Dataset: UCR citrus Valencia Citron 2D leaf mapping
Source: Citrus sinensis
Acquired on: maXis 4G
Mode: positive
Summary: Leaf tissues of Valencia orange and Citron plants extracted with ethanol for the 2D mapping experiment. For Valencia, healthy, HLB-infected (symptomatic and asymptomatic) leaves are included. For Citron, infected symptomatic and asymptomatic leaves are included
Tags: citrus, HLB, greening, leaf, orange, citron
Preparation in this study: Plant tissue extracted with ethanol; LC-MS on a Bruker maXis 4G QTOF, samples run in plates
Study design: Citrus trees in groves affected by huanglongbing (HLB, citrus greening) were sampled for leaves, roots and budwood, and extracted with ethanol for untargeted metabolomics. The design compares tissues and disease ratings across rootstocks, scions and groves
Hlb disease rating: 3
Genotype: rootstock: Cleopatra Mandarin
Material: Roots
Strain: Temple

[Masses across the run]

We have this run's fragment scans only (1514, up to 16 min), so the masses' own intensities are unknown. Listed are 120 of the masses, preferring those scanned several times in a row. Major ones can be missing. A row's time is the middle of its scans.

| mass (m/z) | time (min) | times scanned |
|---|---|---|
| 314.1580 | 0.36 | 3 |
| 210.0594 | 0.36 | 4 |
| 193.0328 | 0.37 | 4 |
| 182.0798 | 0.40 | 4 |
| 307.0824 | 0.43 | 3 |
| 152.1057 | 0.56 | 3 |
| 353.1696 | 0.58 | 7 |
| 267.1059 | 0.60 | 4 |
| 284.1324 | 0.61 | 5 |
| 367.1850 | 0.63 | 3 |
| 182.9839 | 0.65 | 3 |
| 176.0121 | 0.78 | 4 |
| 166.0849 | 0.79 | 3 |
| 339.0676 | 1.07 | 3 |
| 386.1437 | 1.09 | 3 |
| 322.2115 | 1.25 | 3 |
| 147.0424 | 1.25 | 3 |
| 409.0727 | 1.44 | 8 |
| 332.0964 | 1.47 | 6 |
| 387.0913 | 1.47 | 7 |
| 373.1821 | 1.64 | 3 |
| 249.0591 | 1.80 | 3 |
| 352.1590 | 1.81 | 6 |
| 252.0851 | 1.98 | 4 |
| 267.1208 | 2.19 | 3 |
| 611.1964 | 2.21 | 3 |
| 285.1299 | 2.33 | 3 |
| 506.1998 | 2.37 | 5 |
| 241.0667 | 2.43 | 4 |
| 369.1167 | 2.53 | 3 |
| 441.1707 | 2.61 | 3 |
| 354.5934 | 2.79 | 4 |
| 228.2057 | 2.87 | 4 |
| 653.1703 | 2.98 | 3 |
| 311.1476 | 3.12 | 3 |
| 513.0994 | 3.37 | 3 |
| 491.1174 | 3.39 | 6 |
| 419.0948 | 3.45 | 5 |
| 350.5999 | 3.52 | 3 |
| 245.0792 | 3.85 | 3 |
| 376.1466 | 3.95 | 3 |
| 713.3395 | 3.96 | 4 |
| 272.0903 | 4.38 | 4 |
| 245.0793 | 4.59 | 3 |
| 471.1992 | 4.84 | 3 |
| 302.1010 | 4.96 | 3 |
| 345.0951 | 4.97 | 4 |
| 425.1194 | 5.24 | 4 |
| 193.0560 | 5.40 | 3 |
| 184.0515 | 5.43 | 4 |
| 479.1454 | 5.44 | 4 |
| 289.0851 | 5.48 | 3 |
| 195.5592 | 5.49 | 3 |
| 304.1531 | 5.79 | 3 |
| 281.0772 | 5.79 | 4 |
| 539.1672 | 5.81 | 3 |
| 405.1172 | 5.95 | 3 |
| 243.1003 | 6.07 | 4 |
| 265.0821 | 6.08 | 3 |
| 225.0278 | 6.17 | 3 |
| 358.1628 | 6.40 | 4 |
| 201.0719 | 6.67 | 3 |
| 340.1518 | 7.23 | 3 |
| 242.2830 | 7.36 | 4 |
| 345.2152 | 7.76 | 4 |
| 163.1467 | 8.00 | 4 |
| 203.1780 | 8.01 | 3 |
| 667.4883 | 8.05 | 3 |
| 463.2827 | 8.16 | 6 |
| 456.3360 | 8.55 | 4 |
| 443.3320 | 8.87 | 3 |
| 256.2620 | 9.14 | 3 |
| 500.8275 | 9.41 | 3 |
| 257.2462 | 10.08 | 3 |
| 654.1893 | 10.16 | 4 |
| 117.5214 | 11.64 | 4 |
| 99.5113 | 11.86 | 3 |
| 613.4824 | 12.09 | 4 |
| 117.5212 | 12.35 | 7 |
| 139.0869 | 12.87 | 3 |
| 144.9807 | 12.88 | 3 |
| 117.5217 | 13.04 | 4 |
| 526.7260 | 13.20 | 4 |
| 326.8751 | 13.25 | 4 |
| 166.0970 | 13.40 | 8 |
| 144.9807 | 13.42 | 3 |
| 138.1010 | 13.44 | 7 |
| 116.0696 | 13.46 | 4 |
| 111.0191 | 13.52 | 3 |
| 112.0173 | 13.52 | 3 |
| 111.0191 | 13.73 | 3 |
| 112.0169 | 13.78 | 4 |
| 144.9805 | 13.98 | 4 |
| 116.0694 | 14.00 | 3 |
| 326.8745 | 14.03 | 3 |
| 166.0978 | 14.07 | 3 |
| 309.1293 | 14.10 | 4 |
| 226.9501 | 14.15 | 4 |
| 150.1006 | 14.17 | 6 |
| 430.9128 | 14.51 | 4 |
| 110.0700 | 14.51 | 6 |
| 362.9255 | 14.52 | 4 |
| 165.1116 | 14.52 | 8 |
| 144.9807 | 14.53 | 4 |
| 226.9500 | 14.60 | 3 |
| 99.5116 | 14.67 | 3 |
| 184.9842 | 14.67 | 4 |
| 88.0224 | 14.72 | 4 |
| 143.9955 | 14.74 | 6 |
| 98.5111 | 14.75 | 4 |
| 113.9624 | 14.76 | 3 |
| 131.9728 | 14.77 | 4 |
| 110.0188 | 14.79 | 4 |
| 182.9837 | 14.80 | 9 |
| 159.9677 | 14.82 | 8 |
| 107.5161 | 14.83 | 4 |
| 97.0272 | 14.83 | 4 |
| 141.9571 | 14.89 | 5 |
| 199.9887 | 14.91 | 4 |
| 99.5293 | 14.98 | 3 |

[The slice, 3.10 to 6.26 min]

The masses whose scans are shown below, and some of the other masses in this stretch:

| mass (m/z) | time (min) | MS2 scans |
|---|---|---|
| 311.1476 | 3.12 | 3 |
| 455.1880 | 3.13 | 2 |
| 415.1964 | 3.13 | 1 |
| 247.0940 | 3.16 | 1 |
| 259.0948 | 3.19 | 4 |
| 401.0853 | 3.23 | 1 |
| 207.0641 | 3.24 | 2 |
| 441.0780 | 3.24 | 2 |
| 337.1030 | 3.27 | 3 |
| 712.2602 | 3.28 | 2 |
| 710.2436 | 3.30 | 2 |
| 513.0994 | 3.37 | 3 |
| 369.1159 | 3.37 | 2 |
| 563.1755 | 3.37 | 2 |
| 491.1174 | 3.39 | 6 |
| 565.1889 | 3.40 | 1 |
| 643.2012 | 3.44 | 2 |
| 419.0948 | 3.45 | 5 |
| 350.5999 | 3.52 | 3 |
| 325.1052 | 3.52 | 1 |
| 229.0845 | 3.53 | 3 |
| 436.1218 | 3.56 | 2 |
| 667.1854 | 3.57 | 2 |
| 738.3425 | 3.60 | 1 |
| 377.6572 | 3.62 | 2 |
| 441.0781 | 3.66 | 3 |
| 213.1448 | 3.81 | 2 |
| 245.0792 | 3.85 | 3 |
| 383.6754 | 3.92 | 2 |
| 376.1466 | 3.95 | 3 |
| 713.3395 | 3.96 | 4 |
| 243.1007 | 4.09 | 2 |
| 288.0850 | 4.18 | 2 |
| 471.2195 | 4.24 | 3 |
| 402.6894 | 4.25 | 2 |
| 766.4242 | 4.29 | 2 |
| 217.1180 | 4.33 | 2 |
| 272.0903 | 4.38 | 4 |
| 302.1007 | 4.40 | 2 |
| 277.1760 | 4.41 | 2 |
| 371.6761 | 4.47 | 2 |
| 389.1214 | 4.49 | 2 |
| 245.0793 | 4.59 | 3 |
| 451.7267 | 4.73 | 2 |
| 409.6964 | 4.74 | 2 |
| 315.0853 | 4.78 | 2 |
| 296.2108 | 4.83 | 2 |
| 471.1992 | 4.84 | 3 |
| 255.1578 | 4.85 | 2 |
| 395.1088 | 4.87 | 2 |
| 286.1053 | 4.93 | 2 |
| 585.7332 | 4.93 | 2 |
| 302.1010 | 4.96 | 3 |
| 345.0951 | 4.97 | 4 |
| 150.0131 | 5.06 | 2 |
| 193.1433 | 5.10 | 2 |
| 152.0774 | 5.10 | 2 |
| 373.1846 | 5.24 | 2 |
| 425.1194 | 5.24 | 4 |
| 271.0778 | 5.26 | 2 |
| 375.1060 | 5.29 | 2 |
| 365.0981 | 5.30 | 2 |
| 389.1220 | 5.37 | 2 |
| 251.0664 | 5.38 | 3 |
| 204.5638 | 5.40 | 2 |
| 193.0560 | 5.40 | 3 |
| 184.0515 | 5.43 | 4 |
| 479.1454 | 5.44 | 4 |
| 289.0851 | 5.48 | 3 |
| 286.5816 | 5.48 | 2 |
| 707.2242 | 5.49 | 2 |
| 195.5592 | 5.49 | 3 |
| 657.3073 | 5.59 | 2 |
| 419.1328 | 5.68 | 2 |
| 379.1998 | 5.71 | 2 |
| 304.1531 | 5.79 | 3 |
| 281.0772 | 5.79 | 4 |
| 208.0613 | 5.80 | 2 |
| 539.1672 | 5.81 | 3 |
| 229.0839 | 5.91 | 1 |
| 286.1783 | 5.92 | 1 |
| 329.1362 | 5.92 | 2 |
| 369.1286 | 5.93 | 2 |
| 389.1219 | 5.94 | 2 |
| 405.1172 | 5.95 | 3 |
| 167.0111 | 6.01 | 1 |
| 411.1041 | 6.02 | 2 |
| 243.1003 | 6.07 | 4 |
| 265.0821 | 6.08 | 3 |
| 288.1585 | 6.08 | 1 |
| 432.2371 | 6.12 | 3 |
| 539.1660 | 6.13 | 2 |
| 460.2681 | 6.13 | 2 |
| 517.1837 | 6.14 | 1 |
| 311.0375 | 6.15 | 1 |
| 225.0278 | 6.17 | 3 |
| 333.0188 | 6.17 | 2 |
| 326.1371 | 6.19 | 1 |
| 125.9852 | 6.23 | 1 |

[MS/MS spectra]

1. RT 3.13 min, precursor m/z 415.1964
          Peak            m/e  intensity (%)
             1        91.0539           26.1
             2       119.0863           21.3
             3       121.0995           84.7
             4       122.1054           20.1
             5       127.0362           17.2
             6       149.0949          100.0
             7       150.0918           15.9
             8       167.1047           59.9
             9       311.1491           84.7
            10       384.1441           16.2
Ion formula C20H31O9+; adduct and structure open. A better scan would help confirm this. Estimated probability 0.97.
Assigned peaks:
  91.0539 C7H7+
  121.0995 C9H13+
  149.0949 C10H13O+
  167.1047 C10H15O2+
  311.1491 C16H23O6+

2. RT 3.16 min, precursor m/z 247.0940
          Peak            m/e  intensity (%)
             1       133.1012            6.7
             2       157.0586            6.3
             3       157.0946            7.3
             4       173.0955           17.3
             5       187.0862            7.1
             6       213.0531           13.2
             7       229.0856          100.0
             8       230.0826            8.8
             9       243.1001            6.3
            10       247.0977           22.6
C14H15O4+; most likely C14H14O4 as [M+H]+. No structure assigned. A better scan would help confirm this. Estimated probability 0.76.
Ranked candidates for C14H14O4 [M+H]+:
  Aegelinol, CC1(C)Oc2cc3oc(=O)ccc3cc2CC1O 6%
  Torachrysone, COc1cc(O)c2c(O)c(C(C)=O)c(C)cc2c1 5%
  Marmesin, CC(C)(O)C1Cc2cc3ccc(=O)oc3cc2O1 3%
  other 86%
Assigned peaks:
  133.1012 C10H13+
  173.0955 C12H13O+ (loss of C2H2O3)
  213.0531 C13H9O3+
  229.0856 C14H13O3+ (loss of H2O)

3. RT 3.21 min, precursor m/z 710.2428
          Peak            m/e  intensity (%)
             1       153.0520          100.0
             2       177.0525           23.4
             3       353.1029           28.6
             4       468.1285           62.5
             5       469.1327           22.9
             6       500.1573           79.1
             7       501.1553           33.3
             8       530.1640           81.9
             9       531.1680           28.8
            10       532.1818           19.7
Candidate ion formulas, none certain: C36H40NO14+ 0.11; C34H41NNaO14+ 0.10. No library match.

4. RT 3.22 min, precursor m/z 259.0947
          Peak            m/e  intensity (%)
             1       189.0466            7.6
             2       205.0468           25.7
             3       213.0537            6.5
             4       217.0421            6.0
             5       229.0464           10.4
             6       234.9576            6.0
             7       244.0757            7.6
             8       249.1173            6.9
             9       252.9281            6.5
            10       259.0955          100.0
Ion formula C15H15O4+; adduct and structure open. A better scan would help confirm this.

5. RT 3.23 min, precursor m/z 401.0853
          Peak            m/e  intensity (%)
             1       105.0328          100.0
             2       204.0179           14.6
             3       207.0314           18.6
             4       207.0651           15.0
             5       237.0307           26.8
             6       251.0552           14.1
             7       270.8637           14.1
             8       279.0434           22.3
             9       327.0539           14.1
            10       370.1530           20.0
Ion formula C20H17O9+; adduct and structure open. Another ion of the same compound would help confirm this. Some main peaks are unassigned, so the spectrum may be mixed.

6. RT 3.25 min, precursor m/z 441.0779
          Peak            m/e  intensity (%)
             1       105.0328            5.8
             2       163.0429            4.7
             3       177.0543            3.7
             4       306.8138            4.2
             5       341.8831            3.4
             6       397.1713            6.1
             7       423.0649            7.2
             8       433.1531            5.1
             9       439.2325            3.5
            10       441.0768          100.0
Ion formula C20H18NaO10+; adduct and structure open. Another ion of the same compound would help confirm this.

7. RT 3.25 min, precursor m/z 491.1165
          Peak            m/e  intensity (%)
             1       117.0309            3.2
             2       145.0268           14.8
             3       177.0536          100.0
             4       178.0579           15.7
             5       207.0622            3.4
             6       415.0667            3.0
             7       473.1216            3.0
C23H23O12+; most likely C23H22O12 as [M+H]+. No structure assigned. Estimated probability 0.84. Class: Cinnamic acids and derivatives.
Assigned peaks:
  145.0268 C9H5O2+
  177.0536 C10H9O3+

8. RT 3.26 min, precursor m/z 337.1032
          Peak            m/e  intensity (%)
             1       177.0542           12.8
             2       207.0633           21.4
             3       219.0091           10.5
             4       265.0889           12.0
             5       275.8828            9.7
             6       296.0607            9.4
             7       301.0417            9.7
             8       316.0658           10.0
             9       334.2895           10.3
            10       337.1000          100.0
Ion formula probably C18H18NaO5+. Another ion of the same compound would help confirm this.

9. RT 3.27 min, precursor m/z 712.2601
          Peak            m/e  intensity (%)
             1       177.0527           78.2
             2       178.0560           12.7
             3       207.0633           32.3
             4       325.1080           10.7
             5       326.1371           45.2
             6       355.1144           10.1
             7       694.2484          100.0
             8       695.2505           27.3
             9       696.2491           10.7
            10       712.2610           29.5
C36H42NO14+; most likely C36H41NO14 as [M+H]+. No structure assigned. Estimated probability 0.87. Class: Cinnamic acids and derivatives.
Assigned peaks:
  177.0527 C10H9O3+
  207.0633 C11H11O4+
  326.1371 C19H20NO4+
  355.1144 C20H19O6+
  694.2484 C36H40NO13+ (loss of H2O)
  712.2610 C36H42NO14+ (precursor)

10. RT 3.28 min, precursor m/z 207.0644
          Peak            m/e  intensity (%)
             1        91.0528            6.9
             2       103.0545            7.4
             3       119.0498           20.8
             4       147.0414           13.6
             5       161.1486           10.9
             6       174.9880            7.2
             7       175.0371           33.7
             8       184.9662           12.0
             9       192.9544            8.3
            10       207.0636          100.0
C11H11O4+; most likely C11H10O4 as [M+H]+. No structure assigned.

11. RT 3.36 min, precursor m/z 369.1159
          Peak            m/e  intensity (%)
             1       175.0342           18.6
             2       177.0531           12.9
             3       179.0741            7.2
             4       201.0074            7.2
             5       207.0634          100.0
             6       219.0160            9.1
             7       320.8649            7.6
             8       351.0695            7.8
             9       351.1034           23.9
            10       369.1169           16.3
Ion formula C17H21O9+; adduct and structure open. A better scan would help confirm this. Estimated probability 0.98.
Ranked candidates for C17H22O10 [M+H-H2O]+:
  COc1cc(C=CC(=O)OCC(O)C(O)C(O)C(O)C=O)cc(OC)c1O 15%
  COc1cc(C=CC(=O)OCC2OC(O)C(O)C(O)C2O)cc(OC)c1O 9%
  Sinapoylhexoside, COc1cc(C=CC(=O)OC2OC(CO)C(O)C(O)C2O)cc(OC)c1O 9%
  other 67%
Assigned peaks:
  177.0531 C10H9O3+
  207.0634 C11H11O4+
  351.1034 C17H19O8+ (loss of H2O)
  369.1169 C17H21O9+ (precursor)

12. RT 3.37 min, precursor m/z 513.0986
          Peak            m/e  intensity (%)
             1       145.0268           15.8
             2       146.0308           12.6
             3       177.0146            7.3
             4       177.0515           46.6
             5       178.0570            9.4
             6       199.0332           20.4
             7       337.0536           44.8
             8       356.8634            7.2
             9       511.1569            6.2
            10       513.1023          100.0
Comes out with scan 7, and the two masses fit one molecule, C23H22O12, as [M+H]+ there and [M+Na]+ here. Going by this scan only: Candidate ion formulas, none certain: C21H25N2O9S2+ 0.09. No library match.

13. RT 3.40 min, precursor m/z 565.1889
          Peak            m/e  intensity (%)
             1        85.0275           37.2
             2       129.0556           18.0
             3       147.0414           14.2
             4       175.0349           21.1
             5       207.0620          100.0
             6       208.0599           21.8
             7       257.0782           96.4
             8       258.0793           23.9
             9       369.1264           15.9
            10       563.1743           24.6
C27H33O13+; most likely C27H32O13 as [M+H]+. No structure assigned. Estimated probability 0.91. Class: Flavonoids. A better scan would help confirm this.
Ranked candidates for C27H32O13 [M+H]+:
  Pinocembrin 7-rhamnosylglucoside, CC1OC(OC2C(Oc3cc(O)c4c(c3)OC(c3ccccc3)CC4=O)OC(CO)C(O)C2O)C(O)C(O)C1O 10%
  CC1OC(OCC2OC(Oc3cc(O)c4c(c3)OC(c3ccccc3)CC4=O)C(O)C(O)C2O)C(O)C(O)C1O 7%
  other 83%
Assigned peaks:
  85.0275 C4H5O2+
  147.0414 C9H7O2+
  207.0620 C11H11O4+
  257.0782 C15H13O4+

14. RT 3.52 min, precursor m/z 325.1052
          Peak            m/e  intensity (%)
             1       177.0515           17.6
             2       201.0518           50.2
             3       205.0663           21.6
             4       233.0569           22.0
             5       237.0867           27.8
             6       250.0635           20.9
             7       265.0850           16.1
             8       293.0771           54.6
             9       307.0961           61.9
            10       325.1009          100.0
Neutral losses: CH4O to 293.0771. Formula: undetermined. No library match.

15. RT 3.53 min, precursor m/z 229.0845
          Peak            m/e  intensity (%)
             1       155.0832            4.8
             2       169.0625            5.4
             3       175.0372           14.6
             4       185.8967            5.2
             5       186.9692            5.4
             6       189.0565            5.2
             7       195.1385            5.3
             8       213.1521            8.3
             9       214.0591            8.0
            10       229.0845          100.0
Ion formula C14H13O3+; adduct and structure open. A better scan would help confirm this.

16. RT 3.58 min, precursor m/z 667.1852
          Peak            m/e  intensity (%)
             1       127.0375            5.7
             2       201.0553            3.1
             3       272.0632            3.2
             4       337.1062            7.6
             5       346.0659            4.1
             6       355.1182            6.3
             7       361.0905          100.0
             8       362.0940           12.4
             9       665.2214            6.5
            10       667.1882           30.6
C30H35O17+; most likely C30H34O17 as [M+H]+. No structure assigned. Estimated probability 0.94. Class: Flavonoids.
Ranked candidates for C30H34O17 [M+H]+:
  COc1cc(-c2cc(=O)c3c(O)c(OC)c(OC4OC(COC(=O)CC(C)(O)CC(=O)O)C(O)C(O)C4O)c(OC)c3o2)ccc1O 13%
  COc1cc(-c2cc(=O)c3c(O)c(OC)c(O)c(OC)c3o2)ccc1OC1OC(COC(=O)CC(C)(O)CC(=O)O)C(O)C(O)C1O 9%
  COc1cc(-c2cc(=O)c3c(O)c(OC)c(OC4OC(COC(=O)CC(C)(O)CC(=O)O)C(O)C(O)C4O)cc3o2)cc(OC)c1O (in silico) 7%
  other 71%
Assigned peaks:
  127.0375 C6H7O3+
  337.1062 C20H17O5+
  361.0905 C18H17O8+
  667.1882 C30H35O17+ (precursor)

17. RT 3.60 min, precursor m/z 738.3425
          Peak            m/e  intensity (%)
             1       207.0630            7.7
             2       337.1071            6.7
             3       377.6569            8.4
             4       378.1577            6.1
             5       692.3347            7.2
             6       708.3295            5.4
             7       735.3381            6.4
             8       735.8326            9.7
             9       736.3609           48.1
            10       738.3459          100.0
Neutral losses: CH2O to 708.3295, CH2O2 to 692.3347. Formula: undetermined. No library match.

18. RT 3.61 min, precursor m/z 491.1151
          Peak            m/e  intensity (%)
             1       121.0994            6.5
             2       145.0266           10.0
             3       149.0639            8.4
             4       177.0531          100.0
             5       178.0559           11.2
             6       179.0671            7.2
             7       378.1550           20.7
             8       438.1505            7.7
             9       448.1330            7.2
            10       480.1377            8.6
Ion formula probably C23H23O12+. A better scan would help confirm this. Estimated probability 0.76.
Assigned peaks:
  121.0994 C9H13+
  145.0266 C9H5O2+
  177.0531 C10H9O3+

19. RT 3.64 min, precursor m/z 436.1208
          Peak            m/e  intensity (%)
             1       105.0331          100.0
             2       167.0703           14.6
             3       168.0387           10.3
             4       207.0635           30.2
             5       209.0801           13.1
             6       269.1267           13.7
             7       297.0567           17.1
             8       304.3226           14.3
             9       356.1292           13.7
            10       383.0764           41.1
C20H22NO10+; most likely C20H18O10 as [M+NH4]+. No structure assigned. Estimated probability 0.87. Class: Organooxygen compounds. A better scan would help confirm this.
Ranked candidates for C20H18O10 [M+NH4]+:
  O=C(OC(C(=O)O)C(O)C(O)C(OC(=O)c1ccccc1)C(=O)O)c1ccccc1 (in silico) 11%
  O=C(OC(C(=O)O)C(O)C(OC(=O)c1ccccc1)C(O)C(=O)O)c1ccccc1 (in silico) 3%
  other 86%
Assigned peaks:
  105.0331 C7H5O+
  167.0703 C9H11O3+
  207.0635 C11H11O4+
  209.0801 C11H13O4+
  297.0567 C13H13O8+
  383.0764 C20H15O8+ (loss of 2 H2O + NH3)

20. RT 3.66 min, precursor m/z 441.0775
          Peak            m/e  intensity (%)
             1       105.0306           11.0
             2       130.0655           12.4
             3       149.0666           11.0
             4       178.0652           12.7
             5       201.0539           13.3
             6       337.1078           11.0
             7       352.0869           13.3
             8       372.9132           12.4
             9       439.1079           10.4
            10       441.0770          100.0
Ion formula C20H18NaO10+; adduct and structure open. Another ion of the same compound would help confirm this.

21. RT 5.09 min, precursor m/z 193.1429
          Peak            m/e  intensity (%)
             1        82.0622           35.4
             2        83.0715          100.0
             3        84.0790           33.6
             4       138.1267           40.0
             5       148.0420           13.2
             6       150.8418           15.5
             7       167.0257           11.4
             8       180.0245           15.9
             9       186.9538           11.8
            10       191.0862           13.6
Small ions: 138.1267 C9H16N+, 84.0790 C5H10N+. Possible markers: 84.0790 (lysine or pipecolate immonium). Formula: undetermined. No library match.

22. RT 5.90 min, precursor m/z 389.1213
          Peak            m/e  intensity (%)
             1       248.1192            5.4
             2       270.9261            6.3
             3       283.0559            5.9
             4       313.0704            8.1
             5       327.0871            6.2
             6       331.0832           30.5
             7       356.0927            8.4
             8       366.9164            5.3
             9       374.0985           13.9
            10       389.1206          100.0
Ion formula C20H21O8+; adduct and structure open. A better scan would help confirm this.

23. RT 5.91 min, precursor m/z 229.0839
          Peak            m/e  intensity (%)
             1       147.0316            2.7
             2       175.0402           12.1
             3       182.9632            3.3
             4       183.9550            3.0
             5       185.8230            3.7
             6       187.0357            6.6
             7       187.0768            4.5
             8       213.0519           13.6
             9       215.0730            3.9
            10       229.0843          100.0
Ion formula C14H13O3+; adduct and structure open. A better scan would help confirm this.

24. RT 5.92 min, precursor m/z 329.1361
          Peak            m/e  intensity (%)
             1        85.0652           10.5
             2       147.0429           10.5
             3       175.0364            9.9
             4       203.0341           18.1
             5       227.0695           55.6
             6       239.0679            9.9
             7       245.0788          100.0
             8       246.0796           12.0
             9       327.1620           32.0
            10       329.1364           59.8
C19H21O5+; most likely C19H20O5 as [M+H]+. No structure assigned. A better scan would help confirm this. Estimated probability 0.73.
Assigned peaks:
  85.0652 C5H9O+
  147.0429 C9H7O2+
  175.0364 C10H7O3+
  203.0341 C11H7O4+
  227.0695 C14H11O3+
  239.0679 C15H11O3+ (loss of C4H10O2)
  245.0788 C14H13O4+ (loss of C5H8O)
  329.1364 C19H21O5+ (precursor)

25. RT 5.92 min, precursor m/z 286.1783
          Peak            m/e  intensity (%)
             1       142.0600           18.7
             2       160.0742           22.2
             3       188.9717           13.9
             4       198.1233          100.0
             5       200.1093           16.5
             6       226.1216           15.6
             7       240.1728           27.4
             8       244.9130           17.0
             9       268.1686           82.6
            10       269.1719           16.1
Ion formula probably C18H24NO2+. A better scan would help confirm this. Some main peaks are unassigned, so the spectrum may be mixed.

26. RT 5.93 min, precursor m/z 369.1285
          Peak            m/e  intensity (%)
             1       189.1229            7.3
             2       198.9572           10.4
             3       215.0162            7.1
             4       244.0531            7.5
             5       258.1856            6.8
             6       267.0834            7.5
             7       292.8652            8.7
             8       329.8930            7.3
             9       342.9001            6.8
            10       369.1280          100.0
Ion formula probably C19H22NaO6+. A better scan would help confirm this.

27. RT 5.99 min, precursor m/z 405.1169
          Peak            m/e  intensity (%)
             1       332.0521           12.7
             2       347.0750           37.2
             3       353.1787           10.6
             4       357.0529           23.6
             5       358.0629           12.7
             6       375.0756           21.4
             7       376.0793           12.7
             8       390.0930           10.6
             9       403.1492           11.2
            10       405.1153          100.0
Ion formula probably C20H21O9+.

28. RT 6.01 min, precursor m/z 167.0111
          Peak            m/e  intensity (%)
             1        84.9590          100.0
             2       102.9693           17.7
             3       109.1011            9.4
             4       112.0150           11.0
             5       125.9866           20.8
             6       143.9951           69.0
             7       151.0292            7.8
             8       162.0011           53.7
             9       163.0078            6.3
Reads as inorganic or metal-containing ion. Estimated probability 0.80.

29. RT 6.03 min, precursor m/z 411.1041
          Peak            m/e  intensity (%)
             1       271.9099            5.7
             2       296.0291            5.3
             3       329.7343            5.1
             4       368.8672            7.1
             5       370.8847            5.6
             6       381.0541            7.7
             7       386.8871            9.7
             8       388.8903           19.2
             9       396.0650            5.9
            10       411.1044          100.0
Ion formula probably C20H20NaO8+. A better scan would help confirm this.

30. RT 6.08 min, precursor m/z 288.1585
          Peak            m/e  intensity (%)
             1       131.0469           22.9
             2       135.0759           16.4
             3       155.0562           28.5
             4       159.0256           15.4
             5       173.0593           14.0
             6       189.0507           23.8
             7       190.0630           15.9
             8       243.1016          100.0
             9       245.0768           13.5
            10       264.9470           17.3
Ion formula probably C17H22NO3+.

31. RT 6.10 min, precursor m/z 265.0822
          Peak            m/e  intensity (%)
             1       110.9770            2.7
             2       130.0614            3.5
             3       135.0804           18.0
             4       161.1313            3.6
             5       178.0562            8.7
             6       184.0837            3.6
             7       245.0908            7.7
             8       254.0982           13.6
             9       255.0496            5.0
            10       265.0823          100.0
Ion formula C15H14NaO3+; adduct and structure open. Another ion of the same compound would help confirm this.

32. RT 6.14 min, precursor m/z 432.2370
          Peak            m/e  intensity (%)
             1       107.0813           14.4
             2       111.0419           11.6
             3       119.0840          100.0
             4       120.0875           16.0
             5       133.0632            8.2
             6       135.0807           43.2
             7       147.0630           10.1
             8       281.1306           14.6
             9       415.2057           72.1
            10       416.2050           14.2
Ion formula probably C24H34NO6+. Estimated probability 0.84.
Assigned peaks:
  111.0419 C6H7O2+
  119.0840 C9H11+
  133.0632 C9H9O+
  135.0807 C9H11O+
  147.0630 C6H11O4+
  415.2057 C24H31O6+ (loss of NH3)
  416.2050 C23H30NO6+ (loss of CH4)

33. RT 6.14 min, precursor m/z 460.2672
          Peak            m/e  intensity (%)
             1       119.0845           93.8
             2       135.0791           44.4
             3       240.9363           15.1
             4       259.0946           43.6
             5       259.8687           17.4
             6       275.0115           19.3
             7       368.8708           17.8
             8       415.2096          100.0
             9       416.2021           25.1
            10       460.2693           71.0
Small ions: 119.0845 C9H11+. Formula: undetermined. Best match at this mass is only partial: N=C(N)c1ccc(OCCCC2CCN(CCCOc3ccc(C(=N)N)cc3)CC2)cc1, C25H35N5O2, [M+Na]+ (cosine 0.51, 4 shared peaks).

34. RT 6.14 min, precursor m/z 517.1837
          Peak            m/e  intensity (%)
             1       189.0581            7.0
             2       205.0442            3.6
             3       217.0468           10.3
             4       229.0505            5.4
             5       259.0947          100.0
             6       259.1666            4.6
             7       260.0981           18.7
Ion formula probably C30H29O8+. Estimated probability 0.61.
Assigned peaks:
  217.0468 C12H9O4+
  259.0947 C15H15O4+

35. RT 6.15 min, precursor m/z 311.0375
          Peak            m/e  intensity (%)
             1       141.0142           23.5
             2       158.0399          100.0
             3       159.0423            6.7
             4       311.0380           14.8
Tentatively Diflubenzuron, O=C(NC(=O)c1c(F)cccc1F)Nc1ccc(Cl)cc1 (C14H9ClF2N2O2, [M+H]+). Estimated probability 0.55. Class: Benzene and substituted derivatives. A better scan would help confirm this.
Ranked candidates for C14H9ClF2N2O2 [M+H]+:
  Diflubenzuron, O=C(NC(=O)c1c(F)cccc1F)Nc1ccc(Cl)cc1 55%
  N-[(4-chlorophenyl)carbamoyl]-2,4-difluorobenzamide, O=C(NC(=O)c1ccc(F)cc1F)Nc1ccc(Cl)cc1 4%
  other 41%
Assigned peaks:
  141.0142 C7H3F2O+
  311.0380 C14H10ClF2N2O2+ (precursor)

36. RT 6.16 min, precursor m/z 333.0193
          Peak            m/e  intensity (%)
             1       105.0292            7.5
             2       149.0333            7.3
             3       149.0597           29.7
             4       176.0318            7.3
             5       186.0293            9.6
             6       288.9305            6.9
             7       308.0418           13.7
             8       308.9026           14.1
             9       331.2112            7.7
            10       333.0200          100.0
Elutes with scan 35, and the two masses fit one molecule, C14H9ClF2N2O2, as [M+H]+ there and [M+Na]+ here. The ion is then C14H9ClF2N2NaO2+.

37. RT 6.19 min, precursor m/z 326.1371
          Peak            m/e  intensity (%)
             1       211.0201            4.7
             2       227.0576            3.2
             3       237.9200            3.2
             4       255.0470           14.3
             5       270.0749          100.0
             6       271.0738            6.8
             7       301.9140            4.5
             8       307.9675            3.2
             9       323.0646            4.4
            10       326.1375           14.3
C19H20NO4+; most likely C19H19NO4 as [M+H]+. No structure assigned. A better scan would help confirm this. Estimated probability 0.71.
Ranked candidates for C19H19NO4 [M+H]+:
  Buxifoliadine C, COc1cc2[nH]c3c(O)cccc3c(=O)c2c(O)c1CC=C(C)C 10%
  Junosine, CC(C)=CCc1c(O)cc2c(c1O)c(=O)c1cccc(O)c1n2C 3%
  Glycocitrine-I, CC(C)=CCc1c(O)cc(O)c2c(=O)c3cccc(O)c3n(C)c12 3%
  other 84%
Assigned peaks:
  270.0749 C15H12NO4+ (loss of C4H8)
  326.1375 C19H20NO4+ (precursor)

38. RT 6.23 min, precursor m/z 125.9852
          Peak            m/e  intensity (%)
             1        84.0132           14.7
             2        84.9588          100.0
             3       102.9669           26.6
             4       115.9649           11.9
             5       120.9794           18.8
Reads as calcium adduct ion (CaC3H4NO2+). Estimated probability 0.89.

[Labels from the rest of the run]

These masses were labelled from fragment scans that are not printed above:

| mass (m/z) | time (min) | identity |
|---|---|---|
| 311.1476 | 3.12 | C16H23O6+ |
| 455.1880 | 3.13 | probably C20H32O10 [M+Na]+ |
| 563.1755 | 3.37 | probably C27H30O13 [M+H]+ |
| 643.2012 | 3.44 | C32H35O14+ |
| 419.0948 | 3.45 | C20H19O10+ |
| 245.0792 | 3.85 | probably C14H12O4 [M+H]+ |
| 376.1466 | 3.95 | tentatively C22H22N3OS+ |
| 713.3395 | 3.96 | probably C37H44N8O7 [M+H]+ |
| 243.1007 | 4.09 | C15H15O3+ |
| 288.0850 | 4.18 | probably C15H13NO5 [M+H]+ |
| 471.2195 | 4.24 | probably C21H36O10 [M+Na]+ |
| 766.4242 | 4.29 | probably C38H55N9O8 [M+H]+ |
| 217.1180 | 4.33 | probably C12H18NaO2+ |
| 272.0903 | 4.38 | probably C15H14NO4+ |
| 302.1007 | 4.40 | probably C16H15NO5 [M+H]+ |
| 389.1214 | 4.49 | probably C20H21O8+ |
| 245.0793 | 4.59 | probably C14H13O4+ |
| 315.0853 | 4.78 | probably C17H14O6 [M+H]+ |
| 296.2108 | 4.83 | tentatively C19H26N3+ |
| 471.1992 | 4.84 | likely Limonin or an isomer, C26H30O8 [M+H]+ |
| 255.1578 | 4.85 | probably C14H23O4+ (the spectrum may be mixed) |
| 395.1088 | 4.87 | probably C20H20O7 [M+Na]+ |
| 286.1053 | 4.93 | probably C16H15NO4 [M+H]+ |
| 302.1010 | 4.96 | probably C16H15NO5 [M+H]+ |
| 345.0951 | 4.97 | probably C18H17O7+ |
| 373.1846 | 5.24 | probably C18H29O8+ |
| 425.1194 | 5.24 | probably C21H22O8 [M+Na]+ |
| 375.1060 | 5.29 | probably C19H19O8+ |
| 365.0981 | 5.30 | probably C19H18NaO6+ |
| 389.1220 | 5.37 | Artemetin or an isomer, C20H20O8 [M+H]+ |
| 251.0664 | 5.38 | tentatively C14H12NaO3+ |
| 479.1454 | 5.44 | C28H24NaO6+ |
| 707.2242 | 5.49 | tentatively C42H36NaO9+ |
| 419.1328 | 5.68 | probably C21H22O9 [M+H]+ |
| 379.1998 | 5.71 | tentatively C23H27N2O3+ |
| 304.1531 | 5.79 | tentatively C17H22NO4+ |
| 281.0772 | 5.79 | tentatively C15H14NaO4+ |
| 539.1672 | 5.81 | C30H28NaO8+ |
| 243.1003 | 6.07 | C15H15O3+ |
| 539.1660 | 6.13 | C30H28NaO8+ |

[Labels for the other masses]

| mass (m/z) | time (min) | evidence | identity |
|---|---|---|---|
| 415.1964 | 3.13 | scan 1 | probably C20H31O9+ |
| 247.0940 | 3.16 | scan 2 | probably C14H14O4 [M+H]+ |
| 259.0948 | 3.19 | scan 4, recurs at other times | probably C15H15O4+ (perhaps background, or a peak's tail) |
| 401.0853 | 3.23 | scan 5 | probably C20H17O9+ (the spectrum may be mixed) |
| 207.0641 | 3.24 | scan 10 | probably C11H10O4 [M+H]+ |
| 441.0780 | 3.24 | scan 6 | probably C20H18NaO10+ |
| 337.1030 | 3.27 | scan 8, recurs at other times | tentatively C18H18NaO5+ (perhaps background, or a peak's tail) |
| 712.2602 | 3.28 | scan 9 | probably C36H41NO14 [M+H]+ |
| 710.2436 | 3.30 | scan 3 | unknown |
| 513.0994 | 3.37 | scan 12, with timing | probably [M+Na]+ of the molecule that gives 491.1174 (C23H22O12) |
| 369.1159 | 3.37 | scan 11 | probably C17H21O9+ |
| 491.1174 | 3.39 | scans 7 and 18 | probably C23H22O12 [M+H]+ |
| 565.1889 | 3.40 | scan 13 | probably C27H32O13 [M+H]+ |
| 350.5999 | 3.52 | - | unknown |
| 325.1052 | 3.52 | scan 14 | unknown |
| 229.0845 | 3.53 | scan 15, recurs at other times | probably C14H13O3+ (perhaps background, or a peak's tail) |
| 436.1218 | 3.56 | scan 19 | probably C20H18O10 [M+NH4]+ |
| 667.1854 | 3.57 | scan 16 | probably C30H34O17 [M+H]+ |
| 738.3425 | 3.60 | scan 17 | unknown |
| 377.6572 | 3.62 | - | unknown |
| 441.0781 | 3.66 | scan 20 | probably C20H18NaO10+ |
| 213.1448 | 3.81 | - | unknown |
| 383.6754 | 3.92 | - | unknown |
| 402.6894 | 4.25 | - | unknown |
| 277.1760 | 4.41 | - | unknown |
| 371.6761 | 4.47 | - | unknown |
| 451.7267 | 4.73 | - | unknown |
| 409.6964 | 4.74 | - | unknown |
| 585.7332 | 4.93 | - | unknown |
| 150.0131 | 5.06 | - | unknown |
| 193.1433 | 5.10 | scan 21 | unknown |
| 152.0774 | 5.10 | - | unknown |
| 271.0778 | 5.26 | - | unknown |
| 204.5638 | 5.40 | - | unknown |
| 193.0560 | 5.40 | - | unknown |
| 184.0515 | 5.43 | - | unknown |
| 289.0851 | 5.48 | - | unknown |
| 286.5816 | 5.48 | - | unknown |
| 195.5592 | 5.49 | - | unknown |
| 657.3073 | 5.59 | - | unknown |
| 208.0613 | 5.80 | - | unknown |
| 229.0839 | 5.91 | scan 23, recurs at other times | probably C14H13O3+ (perhaps background, or a peak's tail) |
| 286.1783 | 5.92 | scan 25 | tentatively C18H24NO2+ (the spectrum may be mixed) |
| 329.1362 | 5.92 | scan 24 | probably C19H20O5 [M+H]+ |
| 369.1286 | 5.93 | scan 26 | tentatively C19H22NaO6+ |
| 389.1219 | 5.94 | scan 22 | probably C20H21O8+ |
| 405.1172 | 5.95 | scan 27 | tentatively C20H21O9+ |
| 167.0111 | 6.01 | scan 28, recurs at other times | probably an inorganic or metal-containing ion (perhaps background, or a peak's tail) |
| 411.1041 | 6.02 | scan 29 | tentatively C20H20NaO8+ |
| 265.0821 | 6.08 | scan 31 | probably C15H14NaO3+ |
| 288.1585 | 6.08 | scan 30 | tentatively C17H22NO3+ |
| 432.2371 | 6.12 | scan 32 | tentatively C24H34NO6+ |
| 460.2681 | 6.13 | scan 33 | unknown |
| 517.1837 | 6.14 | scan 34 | tentatively C30H29O8+ |
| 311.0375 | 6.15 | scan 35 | tentatively Diflubenzuron, C14H9ClF2N2O2 [M+H]+ |
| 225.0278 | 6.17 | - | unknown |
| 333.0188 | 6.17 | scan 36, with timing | probably [M+Na]+ of the molecule that gives 311.0375 (tentatively Diflubenzuron) |
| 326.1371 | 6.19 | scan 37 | probably C19H19NO4 [M+H]+ |
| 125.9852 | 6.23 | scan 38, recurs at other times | probably a calcium adduct ion (perhaps background, or a peak's tail) |

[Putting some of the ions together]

- At 3.39 min, 2 masses probably come from one molecule, C23H22O12: 491.1174 [M+H]+ and 513.0994 [M+Na]+.
- At 6.15 min, 2 masses probably come from one molecule, tentatively Diflubenzuron (C14H9ClF2N2O2): 311.0375 [M+H]+ and 333.0188 [M+Na]+.